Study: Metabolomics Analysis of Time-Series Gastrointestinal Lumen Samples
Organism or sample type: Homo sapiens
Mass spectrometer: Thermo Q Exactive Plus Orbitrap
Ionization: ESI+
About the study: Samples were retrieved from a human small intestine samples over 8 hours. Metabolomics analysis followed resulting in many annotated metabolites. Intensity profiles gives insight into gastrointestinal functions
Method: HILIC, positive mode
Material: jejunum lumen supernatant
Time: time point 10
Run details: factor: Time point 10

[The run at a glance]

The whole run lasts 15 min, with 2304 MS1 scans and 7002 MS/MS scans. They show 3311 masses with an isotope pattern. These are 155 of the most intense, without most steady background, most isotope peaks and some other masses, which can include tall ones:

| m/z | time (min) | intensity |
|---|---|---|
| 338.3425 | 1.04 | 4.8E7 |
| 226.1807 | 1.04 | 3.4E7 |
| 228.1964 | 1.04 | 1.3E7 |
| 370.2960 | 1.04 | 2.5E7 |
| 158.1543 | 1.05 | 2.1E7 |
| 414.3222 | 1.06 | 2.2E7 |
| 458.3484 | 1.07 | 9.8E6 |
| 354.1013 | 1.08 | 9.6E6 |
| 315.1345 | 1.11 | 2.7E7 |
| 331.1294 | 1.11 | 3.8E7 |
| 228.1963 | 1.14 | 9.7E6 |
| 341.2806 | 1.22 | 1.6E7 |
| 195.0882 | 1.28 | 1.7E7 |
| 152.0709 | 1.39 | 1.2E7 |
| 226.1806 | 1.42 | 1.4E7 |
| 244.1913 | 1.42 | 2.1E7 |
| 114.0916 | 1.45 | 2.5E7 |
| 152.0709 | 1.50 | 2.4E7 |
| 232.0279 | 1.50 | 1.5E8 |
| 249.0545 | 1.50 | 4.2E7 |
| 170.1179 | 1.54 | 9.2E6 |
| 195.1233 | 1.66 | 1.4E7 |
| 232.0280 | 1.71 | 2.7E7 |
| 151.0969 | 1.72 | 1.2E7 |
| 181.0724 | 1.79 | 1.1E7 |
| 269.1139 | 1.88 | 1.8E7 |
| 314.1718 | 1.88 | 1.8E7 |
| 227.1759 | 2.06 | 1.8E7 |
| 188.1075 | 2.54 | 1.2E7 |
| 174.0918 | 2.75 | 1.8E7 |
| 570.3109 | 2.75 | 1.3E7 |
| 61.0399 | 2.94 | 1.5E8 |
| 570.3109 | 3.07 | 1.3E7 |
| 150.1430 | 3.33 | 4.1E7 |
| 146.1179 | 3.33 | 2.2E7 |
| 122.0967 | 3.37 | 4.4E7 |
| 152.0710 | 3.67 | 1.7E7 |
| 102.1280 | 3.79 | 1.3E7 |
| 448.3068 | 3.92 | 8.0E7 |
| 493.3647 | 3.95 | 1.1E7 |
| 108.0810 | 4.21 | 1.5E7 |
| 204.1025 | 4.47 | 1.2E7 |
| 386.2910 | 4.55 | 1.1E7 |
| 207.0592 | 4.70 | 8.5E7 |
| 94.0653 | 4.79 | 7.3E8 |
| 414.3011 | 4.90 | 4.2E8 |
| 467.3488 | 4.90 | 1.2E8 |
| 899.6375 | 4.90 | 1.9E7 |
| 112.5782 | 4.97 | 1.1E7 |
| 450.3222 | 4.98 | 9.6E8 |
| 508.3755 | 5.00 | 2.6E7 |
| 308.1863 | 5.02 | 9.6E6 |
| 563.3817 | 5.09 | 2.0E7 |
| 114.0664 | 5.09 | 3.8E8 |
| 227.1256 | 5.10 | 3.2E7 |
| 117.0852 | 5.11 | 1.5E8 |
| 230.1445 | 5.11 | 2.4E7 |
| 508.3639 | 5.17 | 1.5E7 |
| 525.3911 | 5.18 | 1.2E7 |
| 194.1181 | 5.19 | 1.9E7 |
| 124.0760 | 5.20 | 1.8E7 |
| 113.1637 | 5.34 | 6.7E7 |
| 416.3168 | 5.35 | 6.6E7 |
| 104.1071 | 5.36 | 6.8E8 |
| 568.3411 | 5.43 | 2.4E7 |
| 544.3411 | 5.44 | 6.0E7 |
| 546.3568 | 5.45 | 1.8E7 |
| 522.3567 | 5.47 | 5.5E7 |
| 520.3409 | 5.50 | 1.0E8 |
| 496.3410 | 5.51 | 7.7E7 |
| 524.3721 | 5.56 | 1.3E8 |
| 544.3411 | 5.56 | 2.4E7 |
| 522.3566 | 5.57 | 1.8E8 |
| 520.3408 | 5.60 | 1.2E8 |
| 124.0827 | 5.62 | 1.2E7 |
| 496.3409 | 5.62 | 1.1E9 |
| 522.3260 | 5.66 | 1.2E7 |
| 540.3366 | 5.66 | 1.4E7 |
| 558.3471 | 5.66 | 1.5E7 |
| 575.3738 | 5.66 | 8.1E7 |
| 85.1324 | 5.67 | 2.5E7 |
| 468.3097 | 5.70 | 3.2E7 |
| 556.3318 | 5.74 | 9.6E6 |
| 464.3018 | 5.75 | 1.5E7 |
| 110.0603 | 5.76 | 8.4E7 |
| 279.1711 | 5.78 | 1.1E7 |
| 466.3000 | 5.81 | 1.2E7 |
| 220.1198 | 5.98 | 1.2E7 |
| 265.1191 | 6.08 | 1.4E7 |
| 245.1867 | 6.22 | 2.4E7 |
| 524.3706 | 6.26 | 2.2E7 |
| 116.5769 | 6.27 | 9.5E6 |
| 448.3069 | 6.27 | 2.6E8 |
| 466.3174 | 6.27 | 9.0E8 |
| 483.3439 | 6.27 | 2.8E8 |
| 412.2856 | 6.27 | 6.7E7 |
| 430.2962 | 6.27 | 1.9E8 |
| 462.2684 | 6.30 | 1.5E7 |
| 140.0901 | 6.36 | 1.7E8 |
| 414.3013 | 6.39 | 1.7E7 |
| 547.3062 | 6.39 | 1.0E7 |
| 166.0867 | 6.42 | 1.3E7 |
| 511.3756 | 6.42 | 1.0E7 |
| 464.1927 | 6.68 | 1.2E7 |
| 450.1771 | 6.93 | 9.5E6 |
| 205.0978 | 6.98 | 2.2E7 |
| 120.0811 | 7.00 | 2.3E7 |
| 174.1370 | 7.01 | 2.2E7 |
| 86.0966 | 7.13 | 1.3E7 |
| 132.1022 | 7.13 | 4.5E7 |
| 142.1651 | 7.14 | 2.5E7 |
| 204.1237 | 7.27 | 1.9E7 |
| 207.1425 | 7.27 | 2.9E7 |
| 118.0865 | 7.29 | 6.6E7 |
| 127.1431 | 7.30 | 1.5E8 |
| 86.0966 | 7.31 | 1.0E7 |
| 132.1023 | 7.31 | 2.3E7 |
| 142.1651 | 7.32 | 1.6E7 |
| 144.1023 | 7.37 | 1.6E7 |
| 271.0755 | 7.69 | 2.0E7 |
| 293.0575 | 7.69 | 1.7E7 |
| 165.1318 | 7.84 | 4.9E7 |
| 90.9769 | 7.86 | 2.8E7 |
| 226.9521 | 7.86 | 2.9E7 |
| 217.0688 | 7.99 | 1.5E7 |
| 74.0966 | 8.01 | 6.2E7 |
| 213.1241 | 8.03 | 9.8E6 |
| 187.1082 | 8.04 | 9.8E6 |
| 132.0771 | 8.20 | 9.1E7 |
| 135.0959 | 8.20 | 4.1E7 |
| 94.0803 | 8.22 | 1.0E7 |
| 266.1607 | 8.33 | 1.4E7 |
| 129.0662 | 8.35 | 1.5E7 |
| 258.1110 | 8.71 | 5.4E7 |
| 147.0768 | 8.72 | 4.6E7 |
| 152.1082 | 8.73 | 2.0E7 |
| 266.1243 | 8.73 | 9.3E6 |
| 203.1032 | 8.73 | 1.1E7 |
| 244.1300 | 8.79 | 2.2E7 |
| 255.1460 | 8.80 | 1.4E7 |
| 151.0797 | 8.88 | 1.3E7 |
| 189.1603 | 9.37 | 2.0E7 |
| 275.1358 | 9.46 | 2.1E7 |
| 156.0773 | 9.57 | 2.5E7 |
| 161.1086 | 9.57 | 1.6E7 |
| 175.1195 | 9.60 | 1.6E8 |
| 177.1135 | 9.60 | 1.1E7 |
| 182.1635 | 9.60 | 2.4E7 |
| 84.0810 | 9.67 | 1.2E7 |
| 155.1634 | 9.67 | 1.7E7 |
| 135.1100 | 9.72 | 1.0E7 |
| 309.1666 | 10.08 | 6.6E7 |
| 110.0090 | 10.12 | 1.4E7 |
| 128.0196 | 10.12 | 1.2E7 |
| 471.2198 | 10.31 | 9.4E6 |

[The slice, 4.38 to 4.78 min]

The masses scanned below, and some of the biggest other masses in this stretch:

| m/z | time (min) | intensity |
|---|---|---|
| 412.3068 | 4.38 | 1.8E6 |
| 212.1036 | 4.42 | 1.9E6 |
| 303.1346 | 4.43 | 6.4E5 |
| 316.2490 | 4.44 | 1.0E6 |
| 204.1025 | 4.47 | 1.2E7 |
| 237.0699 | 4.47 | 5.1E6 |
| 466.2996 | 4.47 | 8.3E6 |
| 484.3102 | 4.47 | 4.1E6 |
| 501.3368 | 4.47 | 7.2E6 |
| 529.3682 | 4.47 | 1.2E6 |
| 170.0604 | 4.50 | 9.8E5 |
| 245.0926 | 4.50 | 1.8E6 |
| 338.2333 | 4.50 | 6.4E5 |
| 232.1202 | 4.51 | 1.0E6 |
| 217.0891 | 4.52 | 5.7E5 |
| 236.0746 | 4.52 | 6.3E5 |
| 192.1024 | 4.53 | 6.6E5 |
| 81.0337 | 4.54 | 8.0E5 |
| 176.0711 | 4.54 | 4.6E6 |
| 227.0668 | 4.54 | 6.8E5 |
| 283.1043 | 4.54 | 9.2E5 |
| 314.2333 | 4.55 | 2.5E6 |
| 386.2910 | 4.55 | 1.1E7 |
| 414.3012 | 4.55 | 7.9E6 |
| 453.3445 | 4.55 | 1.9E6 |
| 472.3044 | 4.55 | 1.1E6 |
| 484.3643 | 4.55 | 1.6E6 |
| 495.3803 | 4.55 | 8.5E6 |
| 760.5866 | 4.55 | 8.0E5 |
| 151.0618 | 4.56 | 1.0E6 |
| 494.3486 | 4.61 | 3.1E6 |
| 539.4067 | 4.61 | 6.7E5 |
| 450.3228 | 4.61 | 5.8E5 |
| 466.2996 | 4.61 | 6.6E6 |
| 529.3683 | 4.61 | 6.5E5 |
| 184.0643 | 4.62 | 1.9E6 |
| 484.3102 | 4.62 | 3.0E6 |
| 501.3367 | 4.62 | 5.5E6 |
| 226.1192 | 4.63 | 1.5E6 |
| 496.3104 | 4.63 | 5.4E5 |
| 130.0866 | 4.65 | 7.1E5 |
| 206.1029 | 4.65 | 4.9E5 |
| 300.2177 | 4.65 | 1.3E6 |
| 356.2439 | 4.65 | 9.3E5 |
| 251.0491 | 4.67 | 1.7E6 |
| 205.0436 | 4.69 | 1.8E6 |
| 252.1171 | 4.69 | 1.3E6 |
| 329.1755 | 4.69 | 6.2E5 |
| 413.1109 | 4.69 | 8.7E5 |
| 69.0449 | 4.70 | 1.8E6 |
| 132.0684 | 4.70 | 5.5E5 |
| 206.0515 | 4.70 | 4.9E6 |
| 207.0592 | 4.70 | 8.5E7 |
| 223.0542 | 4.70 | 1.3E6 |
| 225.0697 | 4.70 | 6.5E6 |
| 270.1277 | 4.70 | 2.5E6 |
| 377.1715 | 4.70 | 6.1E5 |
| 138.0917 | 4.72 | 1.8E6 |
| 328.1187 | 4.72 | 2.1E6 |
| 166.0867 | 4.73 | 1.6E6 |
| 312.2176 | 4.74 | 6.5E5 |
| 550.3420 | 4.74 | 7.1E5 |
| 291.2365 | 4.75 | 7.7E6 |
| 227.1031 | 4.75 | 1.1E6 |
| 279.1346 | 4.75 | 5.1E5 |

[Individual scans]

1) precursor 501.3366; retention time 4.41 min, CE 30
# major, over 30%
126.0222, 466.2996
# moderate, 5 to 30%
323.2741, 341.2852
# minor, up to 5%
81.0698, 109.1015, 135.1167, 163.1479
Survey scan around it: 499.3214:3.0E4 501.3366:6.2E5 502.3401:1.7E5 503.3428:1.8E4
[M+NH4]+ of C26H45NO5S; best candidate, uncertain: Taurolithocholic acid, CC(CCC(=O)NCCS(=O)(=O)O)C1CCC2C3CCC4CC(O)CCC4(C)C3CCC12C. Confidence 0.59. Class: Steroids and steroid derivatives.
Annotated peaks: 126.0222 C2H8NO3S+; 323.2741 C24H35+; 341.2852 C24H37O+; 466.2996 C26H44NO4S+ (loss of H2O + NH3)
Possible structures for C26H45NO5S [M+NH4]+ (probability): Taurolithocholic acid, CC(CCC(=O)NCCS(=O)(=O)O)C1CCC2C3CCC4CC(O)CCC4(C)C3CCC12C: 0.59; other: 0.41

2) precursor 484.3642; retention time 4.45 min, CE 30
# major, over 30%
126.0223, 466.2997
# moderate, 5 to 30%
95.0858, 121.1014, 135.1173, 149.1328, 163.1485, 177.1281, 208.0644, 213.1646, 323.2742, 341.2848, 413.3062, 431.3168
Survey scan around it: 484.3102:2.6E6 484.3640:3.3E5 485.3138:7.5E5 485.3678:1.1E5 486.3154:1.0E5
Best ion formula, uncertain: C27H50NO6+. Much of the strong signal is not assigned to this ion. The spectrum may be mixed.

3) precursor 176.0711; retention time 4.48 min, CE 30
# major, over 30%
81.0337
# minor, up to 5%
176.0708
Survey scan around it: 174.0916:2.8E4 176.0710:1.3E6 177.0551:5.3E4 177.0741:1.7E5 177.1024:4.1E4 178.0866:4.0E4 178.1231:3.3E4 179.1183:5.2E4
The ion is C10H10NO2+. This scan alone may not settle the call. Confidence 0.96.
Annotated peaks: 81.0337 C5H5O+ (loss of C5H5NO); 176.0708 C10H10NO2+ (precursor)

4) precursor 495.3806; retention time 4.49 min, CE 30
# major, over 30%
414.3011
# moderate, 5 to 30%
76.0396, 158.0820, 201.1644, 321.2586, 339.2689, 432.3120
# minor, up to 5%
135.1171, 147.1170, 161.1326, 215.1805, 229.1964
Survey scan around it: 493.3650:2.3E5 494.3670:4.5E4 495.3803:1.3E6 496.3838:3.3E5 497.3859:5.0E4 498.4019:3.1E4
Ion C28H51N2O5+, likely [M+NH4]+ of C28H47NO5; structure open. Confidence 0.74. Class: Steroids and steroid derivatives.
Annotated peaks: 76.0396 C2H6NO2+; 158.0820 C7H12NO3+; 201.1644 C15H21+; 215.1805 C16H23+; 414.3011 C26H40NO3+; 432.3120 C26H42NO4+
Possible structures for C28H47NO5 [M+NH4]+ (probability): CCOC(=O)CNC(=O)CCC(C)C1CCC2C3CCC4CC(O)CCC4(C)C3CC(O)C12C: 0.06; CCOC(=O)CNC(=O)CCC(C)C1CCC2C3C(O)CC4CC(O)CCC4(C)C3CCC12C: 0.06; CCOC1CCC2(C)C(C1)CC(O)C1C2CCC2(C)C(C(C)CCC(=O)NCC(=O)O)CCC12 (in silico): 0.03; other: 0.85

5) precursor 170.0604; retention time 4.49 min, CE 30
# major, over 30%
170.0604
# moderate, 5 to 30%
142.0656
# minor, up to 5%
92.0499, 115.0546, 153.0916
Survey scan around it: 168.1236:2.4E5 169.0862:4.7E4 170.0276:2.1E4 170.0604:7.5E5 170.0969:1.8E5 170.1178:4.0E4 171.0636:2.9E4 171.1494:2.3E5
The ion is C11H8NO+. Possibly formed in the source. Confidence 1.00.
Annotated peaks: 115.0546 C9H7+ (loss of C2HNO); 142.0656 C10H8N+ (loss of CO); 170.0604 C11H8NO+ (precursor)

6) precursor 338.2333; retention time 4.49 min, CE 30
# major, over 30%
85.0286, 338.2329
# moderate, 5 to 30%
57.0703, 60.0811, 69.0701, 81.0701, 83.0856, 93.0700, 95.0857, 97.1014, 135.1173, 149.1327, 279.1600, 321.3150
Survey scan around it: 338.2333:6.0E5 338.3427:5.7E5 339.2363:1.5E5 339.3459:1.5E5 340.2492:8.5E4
CAR 12:3, C19H31NO4, [M+H]+; acylcarnitine by its class-specific fragments. Double-bond position and branching are not determined.
Annotated peaks: 57.0703 C4H9+; 60.0811 C3H10N+; 69.0701 C5H9+; 81.0701 C6H9+; 83.0856 C6H11+; 85.0286 C4H5O2+; 93.0700 C7H9+; 95.0857 C7H11+; 97.1014 C7H13+; 135.1173 C10H15+; 149.1327 C11H17+ (loss of C8H15NO4); 279.1600 C16H23O4+ (loss of C3H9N); 338.2329 C19H32NO4+ (precursor)

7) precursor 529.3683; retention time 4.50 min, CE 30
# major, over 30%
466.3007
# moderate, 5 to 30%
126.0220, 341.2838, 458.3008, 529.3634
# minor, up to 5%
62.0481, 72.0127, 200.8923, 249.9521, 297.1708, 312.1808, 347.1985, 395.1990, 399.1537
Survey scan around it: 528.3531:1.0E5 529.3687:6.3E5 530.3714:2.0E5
Ion C28H53N2O5S+, likely [M+NH4]+ of C28H49NO5S; structure open. Confidence 0.83. Class: Steroids and steroid derivatives.
Annotated peaks: 126.0220 C2H8NO3S+; 297.1708 C16H25O5+; 466.3007 C26H44NO4S+; 529.3634 C28H53N2O5S+ (precursor)
Possible structures for C28H49NO5S [M+NH4]+ (probability): CCOC1CCC2(C)C(CCC3C2CCC2(C)C(C(C)CCC(=O)NCCS(=O)(=O)O)CCC32)C1 (in silico): 0.22; other: 0.78

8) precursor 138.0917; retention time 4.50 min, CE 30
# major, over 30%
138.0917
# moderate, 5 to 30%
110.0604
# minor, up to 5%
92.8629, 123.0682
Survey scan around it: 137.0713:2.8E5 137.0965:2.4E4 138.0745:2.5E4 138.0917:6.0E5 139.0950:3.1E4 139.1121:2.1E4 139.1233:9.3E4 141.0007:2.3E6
Ion C8H12NO+, likely [M+H]+ of C8H11NO; structure open. Confidence 0.80.
Annotated peaks: 110.0604 C6H8NO+ (loss of C2H4); 123.0682 C7H9NO+•; 138.0917 C8H12NO+ (precursor)
Possible structures for C8H11NO [M+H]+ (probability): p-phenetidine, CCOc1ccc(N)cc1: 0.06; o-phenetidine, CCOc1ccccc1N: 0.05; 3-ethoxyaniline, CCOc1cccc(N)c1: 0.05; other: 0.84

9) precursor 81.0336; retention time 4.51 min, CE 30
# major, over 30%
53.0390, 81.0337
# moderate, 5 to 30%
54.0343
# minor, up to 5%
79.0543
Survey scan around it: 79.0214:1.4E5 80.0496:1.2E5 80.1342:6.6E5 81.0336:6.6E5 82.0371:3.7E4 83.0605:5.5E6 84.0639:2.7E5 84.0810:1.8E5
Comes out with scan 3, which has this ion among its fragments, so it may be a piece formed before the scan. Without that clue: The ion is C5H5O+. Confidence 1.00.
Annotated peaks: 53.0390 C4H5+ (loss of CO); 81.0337 C5H5O+ (precursor)
Possible structures (probability): cyclopent-2-yn-1-one, O=C1C#CCC1 as [M+H]+: 0.06; Furfuryl alcohol, OCc1ccco1 as [M+H-H2O]+: 0.05; other: 0.89

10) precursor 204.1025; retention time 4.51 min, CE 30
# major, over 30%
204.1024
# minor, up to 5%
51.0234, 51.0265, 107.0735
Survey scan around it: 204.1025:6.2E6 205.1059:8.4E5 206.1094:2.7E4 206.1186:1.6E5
Best ion formula, uncertain: C12H14NO2+. Confidence 0.70.
Annotated peaks: 51.0234 C4H3+ (loss of C8H11NO2); 107.0735 C7H9N+•; 204.1024 C12H14NO2+ (precursor)

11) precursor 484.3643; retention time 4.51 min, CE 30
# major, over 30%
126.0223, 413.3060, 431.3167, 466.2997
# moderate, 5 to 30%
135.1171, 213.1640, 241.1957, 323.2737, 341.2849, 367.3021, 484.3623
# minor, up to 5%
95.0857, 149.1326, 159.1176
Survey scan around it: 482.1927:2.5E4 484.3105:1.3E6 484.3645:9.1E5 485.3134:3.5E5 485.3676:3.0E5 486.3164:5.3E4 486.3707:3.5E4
Best ion formula, uncertain: C27H50NO6+. Confidence 0.69. Class: Steroids and steroid derivatives. The spectrum may be mixed.
Annotated peaks: 95.0857 C7H11+; 135.1171 C10H15+; 149.1326 C11H17+; 159.1176 C12H15+; 213.1640 C16H21+; 241.1957 C18H25+; 323.2737 C24H35+; 341.2849 C24H37O+; 413.3060 C27H41O3+; 431.3167 C27H43O4+ (loss of 2 H2O + NH3); 484.3623 C27H50NO6+ (precursor)
Possible structures for C27H46O6 [M+NH4]+ (probability): CC(CCC(O)C(C)C(=O)O)C1CCC2C3C(O)CC4CC(O)CCC4(C)C3CC(O)C12C: 0.15; other: 0.85

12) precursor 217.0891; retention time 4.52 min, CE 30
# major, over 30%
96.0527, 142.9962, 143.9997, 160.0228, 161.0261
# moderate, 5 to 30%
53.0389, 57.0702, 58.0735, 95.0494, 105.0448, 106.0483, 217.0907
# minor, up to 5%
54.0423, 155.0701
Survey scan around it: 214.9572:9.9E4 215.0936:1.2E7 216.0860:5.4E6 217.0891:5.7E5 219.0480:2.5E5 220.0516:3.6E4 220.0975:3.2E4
Probably not a sample metabolite as such: magnesium adduct ion, MgC4H16N3O4Na+. Confidence 0.55.

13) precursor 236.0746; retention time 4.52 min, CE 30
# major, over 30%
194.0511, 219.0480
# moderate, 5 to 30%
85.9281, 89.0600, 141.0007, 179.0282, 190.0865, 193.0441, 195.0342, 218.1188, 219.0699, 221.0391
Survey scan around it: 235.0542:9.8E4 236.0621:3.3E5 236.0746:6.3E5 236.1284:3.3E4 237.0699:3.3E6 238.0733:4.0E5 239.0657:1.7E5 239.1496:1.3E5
Best structure, with high confidence: Diphenylsulfone, O=S(=O)(c1ccccc1)c1ccccc1 (C12H10O2S, [M+NH4]+).

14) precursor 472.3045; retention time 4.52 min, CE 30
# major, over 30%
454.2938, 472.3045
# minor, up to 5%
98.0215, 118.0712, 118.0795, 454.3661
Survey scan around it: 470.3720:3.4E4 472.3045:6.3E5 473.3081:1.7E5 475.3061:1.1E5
Likely Glycoursodeoxycholic acid, CC(CCC(=O)NCC(=O)O)C1CCC2C3C(O)CC4CC(O)CCC4(C)C3CCC12C or a close isomer (C26H43NO5, [M+Na]+). Confidence 0.81. Class: Steroids and steroid derivatives.
Annotated peaks: 98.0215 C2H5NNaO2+; 454.2938 C26H41NNaO4+ (loss of H2O); 472.3045 C26H43NNaO5+ (precursor)
Possible structures for C26H43NO5 [M+Na]+ (probability): Glycoursodeoxycholic acid, CC(CCC(=O)NCC(=O)O)C1CCC2C3C(O)CC4CC(O)CCC4(C)C3CCC12C: 0.28; glycodeoxycholic acid, CC(CCC(=O)NCC(=O)O)C1CCC2C3CCC4CC(O)CCC4(C)C3CC(O)C12C: 0.11; Glycohyodeoxycholic acid, CC(CCC(=O)NCC(=O)O)C1CCC2C3CC(O)C4CC(O)CCC4(C)C3CCC12C: 0.05; other: 0.56

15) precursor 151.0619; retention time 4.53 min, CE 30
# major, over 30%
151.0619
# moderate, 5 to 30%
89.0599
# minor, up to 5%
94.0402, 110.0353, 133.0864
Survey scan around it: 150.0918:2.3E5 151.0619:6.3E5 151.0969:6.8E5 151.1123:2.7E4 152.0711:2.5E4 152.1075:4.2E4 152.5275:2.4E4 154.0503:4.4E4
Best ion formula, uncertain: C6H7N4O+. This scan alone may not settle the call. The spectrum may be mixed.

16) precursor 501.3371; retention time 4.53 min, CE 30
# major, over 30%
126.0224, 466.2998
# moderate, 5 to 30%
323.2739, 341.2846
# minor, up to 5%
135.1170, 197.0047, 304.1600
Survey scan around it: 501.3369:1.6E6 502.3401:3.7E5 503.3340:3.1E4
[M+NH4]+ of C26H45NO5S; best candidate, uncertain: Taurolithocholic acid, CC(CCC(=O)NCCS(=O)(=O)O)C1CCC2C3CCC4CC(O)CCC4(C)C3CCC12C. Confidence 0.59. Class: Steroids and steroid derivatives.
Annotated peaks: 126.0224 C2H8NO3S+; 323.2739 C24H35+; 341.2846 C24H37O+; 466.2998 C26H44NO4S+ (loss of H2O + NH3)
Possible structures for C26H45NO5S [M+NH4]+ (probability): Taurolithocholic acid, CC(CCC(=O)NCCS(=O)(=O)O)C1CCC2C3CCC4CC(O)CCC4(C)C3CCC12C: 0.59; other: 0.41

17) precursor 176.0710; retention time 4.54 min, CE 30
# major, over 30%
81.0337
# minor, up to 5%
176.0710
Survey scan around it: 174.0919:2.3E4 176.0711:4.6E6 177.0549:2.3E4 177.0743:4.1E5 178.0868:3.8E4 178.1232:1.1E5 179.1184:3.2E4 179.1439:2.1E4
The ion is C10H10NO2+. Confidence 0.98.
Annotated peaks: 81.0337 C5H5O+ (loss of C5H5NO); 176.0710 C10H10NO2+ (precursor)

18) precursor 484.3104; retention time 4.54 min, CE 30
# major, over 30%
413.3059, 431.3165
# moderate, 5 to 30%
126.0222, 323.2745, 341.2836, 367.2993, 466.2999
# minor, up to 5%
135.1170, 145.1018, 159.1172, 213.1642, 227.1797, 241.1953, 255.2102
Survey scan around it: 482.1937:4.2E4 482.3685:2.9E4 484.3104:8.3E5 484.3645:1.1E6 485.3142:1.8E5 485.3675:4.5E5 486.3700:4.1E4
Appears at about the same time as scan 1, and the two masses fit one molecule, C26H45NO5S, as [M+NH4]+ there and [M+H]+ here. So this ion is probably C26H46NO5S+.

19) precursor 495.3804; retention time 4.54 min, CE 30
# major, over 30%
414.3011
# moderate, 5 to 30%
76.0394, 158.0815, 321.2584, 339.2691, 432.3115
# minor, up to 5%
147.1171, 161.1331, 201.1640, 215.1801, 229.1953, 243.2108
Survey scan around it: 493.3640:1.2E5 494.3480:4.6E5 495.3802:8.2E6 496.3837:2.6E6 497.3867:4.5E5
Ion C28H51N2O5+, likely [M+NH4]+ of C28H47NO5; structure open. Confidence 0.73. Class: Steroids and steroid derivatives.
Annotated peaks: 76.0394 C2H6NO2+; 158.0815 C7H12NO3+; 201.1640 C15H21+; 215.1801 C16H23+; 414.3011 C26H40NO3+; 432.3115 C26H42NO4+
Possible structures for C28H47NO5 [M+NH4]+ (probability): CCOC(=O)CNC(=O)CCC(C)C1CCC2C3CCC4CC(O)CCC4(C)C3CC(O)C12C: 0.06; CCOC(=O)CNC(=O)CCC(C)C1CCC2C3C(O)CC4CC(O)CCC4(C)C3CCC12C: 0.06; CCOC1CCC2(C)C(C1)CC(O)C1C2CCC2(C)C(C(C)CCC(=O)NCC(=O)O)CCC12 (in silico): 0.03; other: 0.85

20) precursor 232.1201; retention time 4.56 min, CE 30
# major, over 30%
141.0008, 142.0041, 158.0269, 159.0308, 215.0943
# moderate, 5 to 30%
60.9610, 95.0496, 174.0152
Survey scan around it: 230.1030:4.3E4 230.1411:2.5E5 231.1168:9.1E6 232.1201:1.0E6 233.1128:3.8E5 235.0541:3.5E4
Losses from the precursor: NH3 to 215.0943. Low-mass fragments fit 95.0496 C6H7O+.

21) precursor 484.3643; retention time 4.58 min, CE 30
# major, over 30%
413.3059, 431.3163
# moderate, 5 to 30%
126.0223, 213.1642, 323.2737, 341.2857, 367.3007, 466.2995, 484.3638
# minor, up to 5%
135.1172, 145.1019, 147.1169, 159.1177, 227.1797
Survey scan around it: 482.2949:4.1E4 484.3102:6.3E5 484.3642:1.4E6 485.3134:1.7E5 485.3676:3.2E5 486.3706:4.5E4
Ion C27H50NO6+, likely [M+NH4]+ of C27H46O6; structure open. Confidence 0.90. Class: Steroids and steroid derivatives.
Annotated peaks: 145.1019 C11H13+; 159.1177 C12H15+; 213.1642 C16H21+; 227.1797 C17H23+; 323.2737 C24H35+; 341.2857 C24H37O+; 367.3007 C26H39O+; 413.3059 C27H41O3+; 431.3163 C27H43O4+ (loss of 2 H2O + NH3); 484.3638 C27H50NO6+ (precursor)
Possible structures for C27H46O6 [M+NH4]+ (probability): CC(CCC(O)C(C)C(=O)O)C1CCC2C3C(O)CC4CC(O)CCC4(C)C3CC(O)C12C: 0.24; CC(CCCC(CO)C(=O)O)C1CCC2C3C(O)CC4CC(O)CCC4(C)C3CC(O)C12C: 0.13; CC(CC(O)CC(C)C1CCC2C3C(O)CC4CC(O)CCC4(C)C3CC(O)C12C)C(=O)O: 0.04; CC(CCCC(C)C1CCC2C3C(O)CC4CC(O)C(O)CC4(C)C3CC(O)C12C)C(=O)O: 0.03; other: 0.56

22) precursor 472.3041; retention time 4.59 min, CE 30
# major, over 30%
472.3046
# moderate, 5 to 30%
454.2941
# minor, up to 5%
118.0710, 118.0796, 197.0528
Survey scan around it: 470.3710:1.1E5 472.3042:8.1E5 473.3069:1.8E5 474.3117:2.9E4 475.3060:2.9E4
Tentatively Glycoursodeoxycholic acid, CC(CCC(=O)NCC(=O)O)C1CCC2C3C(O)CC4CC(O)CCC4(C)C3CCC12C or a related isomer (C26H43NO5, [M+Na]+). Confidence 0.60. Class: Steroids and steroid derivatives. This scan alone may not settle the call.
Annotated peaks: 454.2941 C26H41NNaO4+ (loss of H2O); 472.3046 C26H43NNaO5+ (precursor)
Possible structures for C26H43NO5 [M+Na]+ (probability): Glycoursodeoxycholic acid, CC(CCC(=O)NCC(=O)O)C1CCC2C3C(O)CC4CC(O)CCC4(C)C3CCC12C: 0.21; glycodeoxycholic acid, CC(CCC(=O)NCC(=O)O)C1CCC2C3CCC4CC(O)CCC4(C)C3CC(O)C12C: 0.09; Glycohyodeoxycholic acid, CC(CCC(=O)NCC(=O)O)C1CCC2C3CC(O)C4CC(O)CCC4(C)C3CCC12C: 0.06; other: 0.64

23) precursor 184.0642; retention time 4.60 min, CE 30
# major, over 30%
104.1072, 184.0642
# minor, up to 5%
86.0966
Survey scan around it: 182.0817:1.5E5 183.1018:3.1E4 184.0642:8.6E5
[M+H]+ of C5H13NO4S; best candidate, uncertain: choline sulfate, C[N+](C)(C)CCOS(=O)(=O)[O-]. Confidence 0.63. Class: Organic sulfuric acids and derivatives.
Annotated peaks: 104.1072 C5H14NO+ (loss of SO3); 184.0642 C5H14NO4S+ (precursor)
Possible structures for C5H13NO4S [M+H]+ (probability): choline sulfate, C[N+](C)(C)CCOS(=O)(=O)[O-]: 0.63; CCCNCCOS(=O)(=O)O (in silico): 0.05; other: 0.32

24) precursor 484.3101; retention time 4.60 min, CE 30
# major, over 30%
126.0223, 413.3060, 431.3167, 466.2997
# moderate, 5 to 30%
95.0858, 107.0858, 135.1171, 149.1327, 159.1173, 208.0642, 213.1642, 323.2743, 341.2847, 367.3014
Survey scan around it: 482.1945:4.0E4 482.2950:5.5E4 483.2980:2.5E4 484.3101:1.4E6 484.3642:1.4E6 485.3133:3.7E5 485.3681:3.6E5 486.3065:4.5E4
The ion is C26H46NO5S+. Confidence 1.00. Class: Steroids and steroid derivatives.
Annotated peaks: 95.0858 C7H11+; 107.0858 C8H11+; 126.0223 C2H8NO3S+; 135.1171 C10H15+; 149.1327 C11H17+; 159.1173 C12H15+; 208.0642 C7H14NO4S+; 213.1642 C16H21+; 323.2743 C24H35+; 341.2847 C24H37O+; 466.2997 C26H44NO4S+ (loss of H2O)

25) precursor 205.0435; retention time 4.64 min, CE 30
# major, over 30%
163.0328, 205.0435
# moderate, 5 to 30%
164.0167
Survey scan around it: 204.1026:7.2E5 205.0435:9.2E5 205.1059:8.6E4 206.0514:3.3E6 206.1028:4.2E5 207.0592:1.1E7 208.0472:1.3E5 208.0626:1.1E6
Ion C10H9N2OS+, likely [M+H]+ of C10H8N2OS; structure open. This scan alone may not settle the call. Confidence 0.73.
Annotated peaks: 163.0328 C8H7N2S+ (loss of C2H2O); 164.0167 C8H6NOS+ (loss of C2H3N); 205.0435 C10H9N2OS+ (precursor)

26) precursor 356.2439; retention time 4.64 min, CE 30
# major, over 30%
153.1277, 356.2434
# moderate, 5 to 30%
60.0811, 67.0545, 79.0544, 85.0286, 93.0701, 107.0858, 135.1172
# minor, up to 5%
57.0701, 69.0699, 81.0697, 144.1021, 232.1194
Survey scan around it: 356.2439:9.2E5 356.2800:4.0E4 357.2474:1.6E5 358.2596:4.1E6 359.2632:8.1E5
The ion is C19H34NO5+. Confidence 1.00.
Annotated peaks: 57.0701 C4H9+; 60.0811 C3H10N+; 67.0545 C5H7+; 69.0699 C5H9+; 79.0544 C6H7+; 81.0697 C6H9+; 85.0286 C4H5O2+; 93.0701 C7H9+; 107.0858 C8H11+; 135.1172 C10H15+; 144.1021 C7H14NO2+; 153.1277 C10H17O+; 232.1194 C10H18NO5+ (loss of C9H16); 356.2434 C19H34NO5+ (precursor)

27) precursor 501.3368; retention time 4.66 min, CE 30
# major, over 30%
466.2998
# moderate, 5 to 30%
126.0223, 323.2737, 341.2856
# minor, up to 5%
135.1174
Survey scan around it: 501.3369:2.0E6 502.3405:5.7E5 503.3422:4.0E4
Appears at about the same time as scan 24, and together they fit one molecule, C26H45NO5S, as [M+H]+ there and [M+NH4]+ here. [M+NH4]+ of C26H45NO5S; best candidate, uncertain: Taurolithocholic acid, CC(CCC(=O)NCCS(=O)(=O)O)C1CCC2C3CCC4CC(O)CCC4(C)C3CCC12C. Confidence 0.60. Class: Steroids and steroid derivatives.
Annotated peaks: 126.0223 C2H8NO3S+; 323.2737 C24H35+; 341.2856 C24H37O+; 466.2998 C26H44NO4S+ (loss of H2O + NH3)
Possible structures for C26H45NO5S [M+NH4]+ (probability): Taurolithocholic acid, CC(CCC(=O)NCCS(=O)(=O)O)C1CCC2C3CCC4CC(O)CCC4(C)C3CCC12C: 0.60; other: 0.40

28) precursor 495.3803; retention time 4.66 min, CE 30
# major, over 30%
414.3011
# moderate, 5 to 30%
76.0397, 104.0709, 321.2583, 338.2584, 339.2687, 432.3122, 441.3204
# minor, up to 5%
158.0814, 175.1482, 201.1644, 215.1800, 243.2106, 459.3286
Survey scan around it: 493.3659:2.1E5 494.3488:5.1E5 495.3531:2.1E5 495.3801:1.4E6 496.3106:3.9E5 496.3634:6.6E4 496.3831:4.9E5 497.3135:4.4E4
Ion C28H51N2O5+, likely [M+NH4]+ of C28H47NO5; structure open. Confidence 0.73. Class: Steroids and steroid derivatives.
Annotated peaks: 76.0397 C2H6NO2+; 104.0709 C4H10NO2+; 158.0814 C7H12NO3+; 201.1644 C15H21+; 215.1800 C16H23+; 414.3011 C26H40NO3+; 432.3122 C26H42NO4+
Possible structures for C28H47NO5 [M+NH4]+ (probability): CCOC(=O)CNC(=O)CCC(C)C1CCC2C3CCC4CC(O)CCC4(C)C3CC(O)C12C: 0.06; CCOC(=O)CNC(=O)CCC(C)C1CCC2C3C(O)CC4CC(O)CCC4(C)C3CCC12C: 0.06; CCOC1CCC2(C)C(C1)CC(O)C1C2CCC2(C)C(C(C)CCC(=O)NCC(=O)O)CCC12 (in silico): 0.03; other: 0.85

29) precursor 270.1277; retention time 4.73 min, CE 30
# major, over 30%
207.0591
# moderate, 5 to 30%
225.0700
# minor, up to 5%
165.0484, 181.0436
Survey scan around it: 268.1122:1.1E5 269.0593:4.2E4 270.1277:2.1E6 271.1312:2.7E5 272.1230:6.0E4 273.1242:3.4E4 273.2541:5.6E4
Ion C12H20N3O2S+; neutral C12H19N3O2S, RDBE 5; structure open.
Annotated peaks: 181.0436 C8H9N2OS+ (loss of C4H11NO); 207.0591 C10H11N2OS+; 225.0700 C10H13N2O2S+ (loss of C2H7N)

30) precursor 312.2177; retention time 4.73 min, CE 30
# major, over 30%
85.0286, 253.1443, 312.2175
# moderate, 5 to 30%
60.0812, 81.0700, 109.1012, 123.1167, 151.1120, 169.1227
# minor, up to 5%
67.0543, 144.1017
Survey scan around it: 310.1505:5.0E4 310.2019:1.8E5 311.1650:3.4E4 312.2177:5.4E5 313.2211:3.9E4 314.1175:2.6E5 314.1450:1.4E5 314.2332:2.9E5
[M+H]+ of CAR 10:2, C17H29NO4 (rule-based lipid annotation).
Annotated peaks: 60.0812 C3H10N+; 67.0543 C5H7+; 81.0700 C6H9+; 85.0286 C4H5O2+; 109.1012 C8H13+; 123.1167 C9H15+ (loss of C8H15NO4); 151.1120 C10H15O+ (loss of C7H15NO3); 169.1227 C10H17O2+ (loss of C7H13NO2); 253.1443 C14H21O4+ (loss of C3H9N); 312.2175 C17H30NO4+ (precursor)

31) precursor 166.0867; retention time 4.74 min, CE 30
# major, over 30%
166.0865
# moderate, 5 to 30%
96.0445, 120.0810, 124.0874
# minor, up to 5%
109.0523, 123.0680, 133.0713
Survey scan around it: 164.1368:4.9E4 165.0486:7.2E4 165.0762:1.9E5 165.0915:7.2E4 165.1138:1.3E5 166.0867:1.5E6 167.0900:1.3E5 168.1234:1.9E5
Ion C9H12NO2+, likely [M+H]+ of C9H11NO2; structure open. Confidence 0.93.
Annotated peaks: 96.0445 C5H6NO+ (loss of C4H6O); 120.0810 C8H10N+ (loss of CH2O2); 166.0865 C9H12NO2+ (precursor)
Possible structures for C9H11NO2 [M+H]+ (probability): Phenylalanine, NC(Cc1ccccc1)C(=O)O: 0.24; other: 0.76

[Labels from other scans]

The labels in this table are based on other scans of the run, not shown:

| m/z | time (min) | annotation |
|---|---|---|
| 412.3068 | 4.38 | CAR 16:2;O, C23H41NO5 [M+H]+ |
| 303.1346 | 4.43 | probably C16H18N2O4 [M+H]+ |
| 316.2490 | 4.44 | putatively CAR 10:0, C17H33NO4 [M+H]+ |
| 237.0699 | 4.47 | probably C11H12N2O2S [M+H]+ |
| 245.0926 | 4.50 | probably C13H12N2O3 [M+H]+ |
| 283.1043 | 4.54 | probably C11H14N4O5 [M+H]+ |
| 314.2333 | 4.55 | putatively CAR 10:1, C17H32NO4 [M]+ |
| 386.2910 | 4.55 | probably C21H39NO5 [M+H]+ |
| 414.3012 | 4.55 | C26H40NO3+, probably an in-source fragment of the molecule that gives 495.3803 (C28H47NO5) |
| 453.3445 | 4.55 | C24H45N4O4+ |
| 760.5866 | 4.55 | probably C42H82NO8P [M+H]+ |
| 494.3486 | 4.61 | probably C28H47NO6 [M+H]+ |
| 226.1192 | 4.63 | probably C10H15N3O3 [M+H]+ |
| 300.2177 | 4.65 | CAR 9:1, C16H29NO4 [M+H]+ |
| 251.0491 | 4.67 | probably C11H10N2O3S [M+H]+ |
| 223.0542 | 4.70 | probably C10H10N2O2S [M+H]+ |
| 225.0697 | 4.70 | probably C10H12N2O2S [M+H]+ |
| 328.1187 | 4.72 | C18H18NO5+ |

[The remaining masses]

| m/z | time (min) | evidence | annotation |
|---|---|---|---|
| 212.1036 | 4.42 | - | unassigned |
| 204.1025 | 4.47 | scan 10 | tentatively C12H14NO2+ |
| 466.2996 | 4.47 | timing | probably [M+H-H2O]+ of the molecule that gives 501.3368 (tentatively Taurolithocholic acid) |
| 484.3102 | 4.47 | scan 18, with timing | probably [M+H]+ of the molecule that gives 501.3368 (tentatively Taurolithocholic acid) |
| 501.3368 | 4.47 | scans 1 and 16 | tentatively Taurolithocholic acid, C26H45NO5S [M+NH4]+ |
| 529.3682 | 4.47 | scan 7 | probably C28H49NO5S [M+NH4]+ |
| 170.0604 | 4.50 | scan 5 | C11H8NO+ |
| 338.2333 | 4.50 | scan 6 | CAR 12:3, C19H31NO4 [M+H]+ |
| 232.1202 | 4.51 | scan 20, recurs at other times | unassigned (perhaps background, or a peak's tail) |
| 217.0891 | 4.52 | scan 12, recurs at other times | probably a magnesium adduct ion (perhaps background, or a peak's tail) |
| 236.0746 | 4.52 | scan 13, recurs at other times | likely Diphenylsulfone, C12H10O2S [M+NH4]+, usually a lab contaminant (perhaps background, or a peak's tail) |
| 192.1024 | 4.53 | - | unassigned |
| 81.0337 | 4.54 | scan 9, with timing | C5H5O+, probably an in-source fragment of the molecule that gives 176.0711 (C10H10NO2+) |
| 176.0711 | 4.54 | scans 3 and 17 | probably C10H10NO2+ |
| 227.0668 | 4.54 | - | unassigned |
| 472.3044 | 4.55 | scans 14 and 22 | likely Glycoursodeoxycholic acid or an isomer, C26H43NO5 [M+Na]+ |
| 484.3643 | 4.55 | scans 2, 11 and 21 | probably C27H46O6 [M+NH4]+ |
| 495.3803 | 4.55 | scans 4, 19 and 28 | probably C28H47NO5 [M+NH4]+ |
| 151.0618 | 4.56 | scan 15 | tentatively C6H7N4O+ (the spectrum may be mixed) |
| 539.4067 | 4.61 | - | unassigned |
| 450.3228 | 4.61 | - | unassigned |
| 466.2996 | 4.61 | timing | probably [M+H-H2O]+ of the molecule that gives 501.3367 (tentatively Taurolithocholic acid) |
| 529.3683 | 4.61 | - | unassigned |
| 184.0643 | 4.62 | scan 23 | tentatively choline sulfate, C5H13NO4S [M+H]+ |
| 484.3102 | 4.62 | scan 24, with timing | probably [M+H]+ of the molecule that gives 501.3367 (tentatively Taurolithocholic acid) |
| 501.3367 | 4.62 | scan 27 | tentatively Taurolithocholic acid, C26H45NO5S [M+NH4]+ |
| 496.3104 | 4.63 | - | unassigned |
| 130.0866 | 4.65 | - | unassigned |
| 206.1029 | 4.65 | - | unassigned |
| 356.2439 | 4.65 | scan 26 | C19H34NO5+ |
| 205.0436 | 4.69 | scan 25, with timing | probably [M+H-H2O]+ of the molecule that gives 223.0542 (C10H10N2O2S) |
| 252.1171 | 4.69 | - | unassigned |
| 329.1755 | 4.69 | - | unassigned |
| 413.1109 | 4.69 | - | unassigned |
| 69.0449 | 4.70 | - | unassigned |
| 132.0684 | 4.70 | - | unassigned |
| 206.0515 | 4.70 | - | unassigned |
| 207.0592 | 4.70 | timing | probably [M+H-H2O]+ of the molecule that gives 225.0697 (C10H12N2O2S) |
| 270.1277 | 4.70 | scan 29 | C12H20N3O2S+ |
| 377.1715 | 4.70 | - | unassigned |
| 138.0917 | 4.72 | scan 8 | probably C8H11NO [M+H]+ |
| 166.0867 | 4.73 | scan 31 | probably C9H11NO2 [M+H]+ |
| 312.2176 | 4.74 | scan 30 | CAR 10:2, C17H29NO4 [M+H]+ |
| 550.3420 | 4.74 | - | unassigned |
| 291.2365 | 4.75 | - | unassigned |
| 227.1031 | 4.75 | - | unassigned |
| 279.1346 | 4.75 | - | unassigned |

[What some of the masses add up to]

- At 4.47 min, 3 masses probably come from one molecule, tentatively Taurolithocholic acid (C26H45NO5S): 501.3368 [M+NH4]+, 484.3102 [M+H]+ and 466.2996 [M+H-H2O]+.
- At 4.55 min, 2 masses probably come from one molecule, C28H47NO5: 495.3803 [M+NH4]+ and 414.3012 fragment.
- At 4.62 min, 3 masses probably come from one molecule, tentatively Taurolithocholic acid (C26H45NO5S): 501.3367 [M+NH4]+, 484.3102 [M+H]+ and 466.2996 [M+H-H2O]+.
- At 4.70 min, 2 masses probably come from one molecule, C10H12N2O2S: 225.0697 [M+H]+ and 207.0592 [M+H-H2O]+.
- At 4.70 min, 2 masses probably come from one molecule, C10H10N2O2S: 223.0542 [M+H]+ and 205.0436 [M+H-H2O]+.